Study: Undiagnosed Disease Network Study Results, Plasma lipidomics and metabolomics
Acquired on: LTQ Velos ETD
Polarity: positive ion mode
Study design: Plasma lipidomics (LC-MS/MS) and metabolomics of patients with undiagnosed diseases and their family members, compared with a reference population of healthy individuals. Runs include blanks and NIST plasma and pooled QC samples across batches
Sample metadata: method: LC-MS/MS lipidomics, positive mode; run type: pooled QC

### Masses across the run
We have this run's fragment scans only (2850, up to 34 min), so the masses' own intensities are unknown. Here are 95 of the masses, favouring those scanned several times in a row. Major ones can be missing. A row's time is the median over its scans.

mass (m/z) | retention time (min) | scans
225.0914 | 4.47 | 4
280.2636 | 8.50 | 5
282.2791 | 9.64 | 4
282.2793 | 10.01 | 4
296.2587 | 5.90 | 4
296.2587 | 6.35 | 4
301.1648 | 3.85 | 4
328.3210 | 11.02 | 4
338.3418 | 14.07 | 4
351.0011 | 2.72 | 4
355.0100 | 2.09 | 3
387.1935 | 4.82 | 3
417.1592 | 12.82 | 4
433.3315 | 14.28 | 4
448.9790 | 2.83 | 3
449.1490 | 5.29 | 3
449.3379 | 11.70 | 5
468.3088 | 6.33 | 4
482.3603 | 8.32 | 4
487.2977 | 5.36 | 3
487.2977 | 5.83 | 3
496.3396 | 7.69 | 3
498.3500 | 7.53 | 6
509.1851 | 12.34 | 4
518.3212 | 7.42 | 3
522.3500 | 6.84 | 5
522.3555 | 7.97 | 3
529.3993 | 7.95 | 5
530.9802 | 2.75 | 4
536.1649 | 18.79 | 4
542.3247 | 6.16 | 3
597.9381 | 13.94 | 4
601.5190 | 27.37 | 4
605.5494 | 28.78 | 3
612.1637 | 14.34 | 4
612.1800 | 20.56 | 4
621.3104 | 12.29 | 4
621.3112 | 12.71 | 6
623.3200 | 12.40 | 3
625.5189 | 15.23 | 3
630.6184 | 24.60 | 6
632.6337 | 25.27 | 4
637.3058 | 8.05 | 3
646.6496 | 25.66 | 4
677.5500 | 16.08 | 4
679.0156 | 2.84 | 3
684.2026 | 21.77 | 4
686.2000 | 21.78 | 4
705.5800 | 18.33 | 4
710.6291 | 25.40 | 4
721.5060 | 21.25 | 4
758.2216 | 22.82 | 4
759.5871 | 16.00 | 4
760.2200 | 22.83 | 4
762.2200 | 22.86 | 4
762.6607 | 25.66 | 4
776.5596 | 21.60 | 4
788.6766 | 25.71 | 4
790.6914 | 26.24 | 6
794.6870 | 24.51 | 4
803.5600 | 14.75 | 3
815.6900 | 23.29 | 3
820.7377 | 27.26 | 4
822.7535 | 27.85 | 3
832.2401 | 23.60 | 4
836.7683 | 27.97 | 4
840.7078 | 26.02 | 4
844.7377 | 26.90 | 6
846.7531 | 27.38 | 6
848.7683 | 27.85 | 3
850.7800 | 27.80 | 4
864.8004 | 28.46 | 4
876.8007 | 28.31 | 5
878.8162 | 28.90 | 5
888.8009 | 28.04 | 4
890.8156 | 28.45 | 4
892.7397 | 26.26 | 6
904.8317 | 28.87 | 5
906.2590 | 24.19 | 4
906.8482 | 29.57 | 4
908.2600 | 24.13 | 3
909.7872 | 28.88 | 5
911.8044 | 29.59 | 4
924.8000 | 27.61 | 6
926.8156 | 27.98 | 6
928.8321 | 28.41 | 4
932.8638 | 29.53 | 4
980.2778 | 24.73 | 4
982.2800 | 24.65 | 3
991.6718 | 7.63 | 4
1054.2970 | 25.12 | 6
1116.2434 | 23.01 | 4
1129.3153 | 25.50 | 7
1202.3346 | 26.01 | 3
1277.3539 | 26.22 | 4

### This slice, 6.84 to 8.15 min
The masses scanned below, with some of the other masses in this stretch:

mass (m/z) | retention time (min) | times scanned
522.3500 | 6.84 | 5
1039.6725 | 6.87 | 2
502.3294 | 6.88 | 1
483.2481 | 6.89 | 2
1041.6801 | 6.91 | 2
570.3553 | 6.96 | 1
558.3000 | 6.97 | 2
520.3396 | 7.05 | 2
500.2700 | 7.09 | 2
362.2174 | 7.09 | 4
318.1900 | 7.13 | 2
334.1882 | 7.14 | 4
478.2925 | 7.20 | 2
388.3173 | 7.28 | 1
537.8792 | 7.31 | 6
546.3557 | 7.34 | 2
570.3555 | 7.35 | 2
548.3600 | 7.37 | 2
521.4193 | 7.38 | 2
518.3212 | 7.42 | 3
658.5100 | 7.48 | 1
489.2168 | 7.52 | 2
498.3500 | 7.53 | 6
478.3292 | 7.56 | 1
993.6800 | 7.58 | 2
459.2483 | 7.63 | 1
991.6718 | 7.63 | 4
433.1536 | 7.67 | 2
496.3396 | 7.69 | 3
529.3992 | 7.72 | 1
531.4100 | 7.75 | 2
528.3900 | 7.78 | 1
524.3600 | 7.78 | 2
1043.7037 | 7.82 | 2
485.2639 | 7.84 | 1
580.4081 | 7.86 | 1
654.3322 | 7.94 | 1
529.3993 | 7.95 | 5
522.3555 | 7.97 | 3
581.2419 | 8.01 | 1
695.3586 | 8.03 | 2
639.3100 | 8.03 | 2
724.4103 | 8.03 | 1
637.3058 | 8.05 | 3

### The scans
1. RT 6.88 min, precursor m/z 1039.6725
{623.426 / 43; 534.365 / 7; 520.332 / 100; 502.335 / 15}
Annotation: Tentative composition C52H101N2O14P2+. A better scan would help confirm this. Much of the strong signal is not assigned to this ion.

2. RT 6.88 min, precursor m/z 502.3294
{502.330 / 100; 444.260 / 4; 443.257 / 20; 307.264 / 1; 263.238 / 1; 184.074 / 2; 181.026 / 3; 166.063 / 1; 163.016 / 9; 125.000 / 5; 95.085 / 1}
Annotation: Probably LPC O-18:4, C26H48NO6P, as [M+H]+.
Assigned peaks: 95.085 C7H11+; 125.000 C2H6O4P+; 163.016 C5H8O4P+; 181.026 C5H10O5P+; 184.074 C5H15NO4P+; 263.238 C18H31O+; 307.264 C20H35O2+; 443.257 C23H40O6P+; 502.330 C26H49NO6P+ (precursor)

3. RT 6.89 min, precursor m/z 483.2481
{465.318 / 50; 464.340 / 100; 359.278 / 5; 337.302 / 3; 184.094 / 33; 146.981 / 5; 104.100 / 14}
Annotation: Tentative composition C23H41NaO7P+. Another ion of the same compound would help confirm this.

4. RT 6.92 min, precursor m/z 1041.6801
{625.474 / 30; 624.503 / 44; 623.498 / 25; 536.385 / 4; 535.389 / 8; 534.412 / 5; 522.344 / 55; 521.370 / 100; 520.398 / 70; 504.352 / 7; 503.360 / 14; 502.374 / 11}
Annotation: Tentative composition C52H101N2O14P2+. What was isolated is the M+2 isotope of that ion.

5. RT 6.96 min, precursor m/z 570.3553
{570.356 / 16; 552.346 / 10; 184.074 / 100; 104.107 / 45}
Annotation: Level 3: LPC 22:5 | C30H52NO7P | [M+H]+.
Assigned peaks: 104.107 C5H14NO+; 184.074 C5H15NO4P+; 552.346 C30H51NO6P+; 570.356 C30H53NO7P+ (precursor)

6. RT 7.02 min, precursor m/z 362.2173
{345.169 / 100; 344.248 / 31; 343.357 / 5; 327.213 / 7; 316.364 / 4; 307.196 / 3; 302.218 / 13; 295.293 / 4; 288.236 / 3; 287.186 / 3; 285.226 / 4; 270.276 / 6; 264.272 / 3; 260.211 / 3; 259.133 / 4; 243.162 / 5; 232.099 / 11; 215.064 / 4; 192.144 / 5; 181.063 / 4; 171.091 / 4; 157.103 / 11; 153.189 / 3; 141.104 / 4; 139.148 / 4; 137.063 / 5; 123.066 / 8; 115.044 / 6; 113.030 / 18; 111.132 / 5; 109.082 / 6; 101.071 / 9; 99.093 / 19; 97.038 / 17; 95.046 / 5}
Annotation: Ion formula C17H32NO7+; adduct and structure open. A better scan would help confirm this.

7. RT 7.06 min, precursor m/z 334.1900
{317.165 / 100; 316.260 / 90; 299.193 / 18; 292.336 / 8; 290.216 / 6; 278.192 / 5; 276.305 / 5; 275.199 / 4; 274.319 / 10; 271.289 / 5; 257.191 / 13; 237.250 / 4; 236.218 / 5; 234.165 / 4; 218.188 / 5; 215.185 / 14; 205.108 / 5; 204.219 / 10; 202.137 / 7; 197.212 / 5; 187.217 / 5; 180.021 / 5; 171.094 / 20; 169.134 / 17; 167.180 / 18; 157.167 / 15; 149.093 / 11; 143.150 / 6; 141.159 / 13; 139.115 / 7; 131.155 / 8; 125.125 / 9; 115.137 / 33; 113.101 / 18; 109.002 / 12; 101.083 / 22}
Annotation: Fragments with one fitting formula: 169.134 C9H17N2O+, 167.180 C12H23+.

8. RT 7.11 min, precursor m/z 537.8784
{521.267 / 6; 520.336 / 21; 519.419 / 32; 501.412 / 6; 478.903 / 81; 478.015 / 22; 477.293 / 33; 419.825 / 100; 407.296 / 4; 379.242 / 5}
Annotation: Reads as inorganic or metal-containing ion. A better scan would help confirm this.

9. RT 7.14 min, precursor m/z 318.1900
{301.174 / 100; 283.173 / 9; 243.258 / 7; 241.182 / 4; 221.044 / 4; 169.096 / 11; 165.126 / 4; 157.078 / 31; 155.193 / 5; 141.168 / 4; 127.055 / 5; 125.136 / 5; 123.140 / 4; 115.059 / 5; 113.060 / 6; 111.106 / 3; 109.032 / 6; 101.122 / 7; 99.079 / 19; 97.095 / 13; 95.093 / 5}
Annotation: Ion formula C15H28NO6+; adduct and structure open. A better scan would help confirm this. Much of the strong signal is not assigned to this ion.

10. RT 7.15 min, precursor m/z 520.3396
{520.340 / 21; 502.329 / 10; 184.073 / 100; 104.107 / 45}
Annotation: LPC 18:2, C26H50NO7P, [M+H]+; lysophosphatidylcholine by its class-specific fragments.
Assigned peaks: 104.107 C5H14NO+; 184.073 C5H15NO4P+; 502.329 C26H49NO6P+; 520.340 C26H51NO7P+ (precursor)

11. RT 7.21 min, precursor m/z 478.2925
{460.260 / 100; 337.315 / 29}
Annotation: Ion formula C23H45NO7P+; adduct and structure open. A better scan would help confirm this.
Assigned peaks: 460.260 C23H41O7P+•

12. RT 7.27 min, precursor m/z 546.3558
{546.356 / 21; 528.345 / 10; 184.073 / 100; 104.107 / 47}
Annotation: lysophosphatidylcholine; LPC 20:3; C28H52NO7P; [M+H]+.
Assigned peaks: 104.107 C5H14NO+; 184.073 C5H15NO4P+; 528.345 C28H51NO6P+; 546.356 C28H53NO7P+ (precursor)

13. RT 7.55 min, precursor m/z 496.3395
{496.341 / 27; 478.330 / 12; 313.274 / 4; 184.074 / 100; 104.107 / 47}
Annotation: lysophosphatidylcholine; LPC 16:0; C24H50NO7P; [M+H]+. The spectrum gives chain length, not branching or attachment site.
Assigned peaks: 104.107 C5H14NO+; 184.074 C5H15NO4P+; 478.330 C24H49NO6P+; 496.341 C24H51NO7P+ (precursor)

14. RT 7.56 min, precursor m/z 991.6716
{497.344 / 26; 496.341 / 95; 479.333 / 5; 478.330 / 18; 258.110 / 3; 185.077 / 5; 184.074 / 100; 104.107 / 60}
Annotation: Appears at about the same time as scan 13, and together they fit one molecule, C24H50NO7P, as [M+H]+ there and [2M+H]+ here. So this ion is probably C48H101N2O14P2+.
Assigned peaks: 104.107 C5H14NO+; 184.074 C5H15NO4P+

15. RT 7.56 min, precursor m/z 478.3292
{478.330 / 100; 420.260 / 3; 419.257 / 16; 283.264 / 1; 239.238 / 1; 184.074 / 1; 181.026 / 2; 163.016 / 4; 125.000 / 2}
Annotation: Ion formula C24H49NO6P+; adduct and structure open.
Assigned peaks: 125.000 C2H6O4P+; 163.016 C5H8O4P+; 181.026 C5H10O5P+; 184.074 C5H15NO4P+; 419.257 C21H40O6P+; 478.330 C24H49NO6P+ (precursor)

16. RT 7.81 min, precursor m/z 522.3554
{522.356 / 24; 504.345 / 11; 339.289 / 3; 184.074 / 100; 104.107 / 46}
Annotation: Lipid: LPC 18:1 (C26H52NO7P, [M+H]+).
Assigned peaks: 104.107 C5H14NO+; 184.074 C5H15NO4P+; 504.345 C26H51NO6P+; 522.356 C26H53NO7P+ (precursor)

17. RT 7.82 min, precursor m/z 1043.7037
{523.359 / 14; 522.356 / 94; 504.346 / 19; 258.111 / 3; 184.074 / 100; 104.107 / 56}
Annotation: Ion formula C52H105N2O14P2+; adduct and structure open.
Assigned peaks: 104.107 C5H14NO+; 184.074 C5H15NO4P+

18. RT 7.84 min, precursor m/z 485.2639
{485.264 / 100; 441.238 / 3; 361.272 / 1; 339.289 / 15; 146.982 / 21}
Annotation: Likely formula C23H43O7P ([M+Na]+, ion C23H43NaO7P+). Likely class: Glycerophospholipids.
Possible structures for C23H43O7P [M+Na]+ (probability): 0.17 CCCCCCCCC=CCCCCCCCC(=O)OCC(O)COP1(=O)OCCO1 (in silico); 0.03 C=COP(=O)(O)OCC(O)COC(=O)CCCCCCCC=CCCCCCCCC (in silico); 0.80 something else
Assigned peaks: 146.982 C2H5NaO4P+; 339.289 C21H39O3+; 441.238 C21H39NaO6P+; 485.264 C23H43NaO7P+ (precursor)

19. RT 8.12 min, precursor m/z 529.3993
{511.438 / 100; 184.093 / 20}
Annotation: Tentative composition C32H53N2O4+. Much of the strong signal is not assigned to this ion.

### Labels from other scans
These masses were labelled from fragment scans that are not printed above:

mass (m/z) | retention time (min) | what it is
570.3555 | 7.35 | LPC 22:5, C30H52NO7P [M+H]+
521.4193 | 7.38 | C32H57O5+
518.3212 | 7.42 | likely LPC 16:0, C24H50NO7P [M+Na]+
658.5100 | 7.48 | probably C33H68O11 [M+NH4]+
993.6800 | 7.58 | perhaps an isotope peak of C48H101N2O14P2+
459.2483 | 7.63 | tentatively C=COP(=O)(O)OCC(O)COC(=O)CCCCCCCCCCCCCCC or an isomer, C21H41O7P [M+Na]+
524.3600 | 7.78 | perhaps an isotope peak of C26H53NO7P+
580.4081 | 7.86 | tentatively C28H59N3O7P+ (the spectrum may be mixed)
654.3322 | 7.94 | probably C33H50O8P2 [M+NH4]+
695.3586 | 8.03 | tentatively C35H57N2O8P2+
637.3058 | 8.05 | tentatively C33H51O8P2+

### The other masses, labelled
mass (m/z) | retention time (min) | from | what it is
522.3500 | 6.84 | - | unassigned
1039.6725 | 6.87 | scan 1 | tentatively C52H101N2O14P2+ (the spectrum may be mixed)
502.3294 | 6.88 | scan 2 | likely LPC O-18:4, C26H48NO6P [M+H]+
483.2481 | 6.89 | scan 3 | tentatively C23H41NaO7P+
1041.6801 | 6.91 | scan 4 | perhaps an isotope peak of C52H101N2O14P2+
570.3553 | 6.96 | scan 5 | LPC 22:5, C30H52NO7P [M+H]+
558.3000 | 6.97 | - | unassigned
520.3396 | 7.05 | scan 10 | LPC 18:2, C26H50NO7P [M+H]+
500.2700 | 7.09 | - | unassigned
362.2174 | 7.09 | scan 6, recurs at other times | probably C17H32NO7+ (perhaps background, or a peak's tail)
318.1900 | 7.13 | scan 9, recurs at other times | probably C15H28NO6+ (the spectrum may be mixed) (perhaps background, or a peak's tail)
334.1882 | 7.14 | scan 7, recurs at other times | unassigned (perhaps background, or a peak's tail)
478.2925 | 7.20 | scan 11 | probably C23H45NO7P+
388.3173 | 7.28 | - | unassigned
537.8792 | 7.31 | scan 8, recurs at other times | probably an inorganic or metal-containing ion (perhaps background, or a peak's tail)
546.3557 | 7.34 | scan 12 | LPC 20:3, C28H52NO7P [M+H]+
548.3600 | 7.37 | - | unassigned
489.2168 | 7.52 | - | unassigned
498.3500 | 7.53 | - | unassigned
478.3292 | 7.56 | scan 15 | C24H49NO6P+
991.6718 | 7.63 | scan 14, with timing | probably [2M+H]+ of the molecule that gives 496.3396 (LPC 16:0)
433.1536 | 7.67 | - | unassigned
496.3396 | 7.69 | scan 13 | LPC 16:0, C24H50NO7P [M+H]+
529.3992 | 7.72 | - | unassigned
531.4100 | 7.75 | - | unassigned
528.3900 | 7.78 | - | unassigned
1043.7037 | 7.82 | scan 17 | C52H105N2O14P2+
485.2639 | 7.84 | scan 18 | probably C23H43O7P [M+Na]+
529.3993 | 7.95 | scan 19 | tentatively C32H53N2O4+ (the spectrum may be mixed)
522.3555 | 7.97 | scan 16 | LPC 18:1, C26H52NO7P [M+H]+
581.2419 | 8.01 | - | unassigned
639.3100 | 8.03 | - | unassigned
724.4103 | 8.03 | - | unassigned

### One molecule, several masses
- At 7.69 min, 2 masses probably come from one molecule, LPC 16:0 (C24H50NO7P): 496.3396 [M+H]+ and 991.6718 [2M+H]+.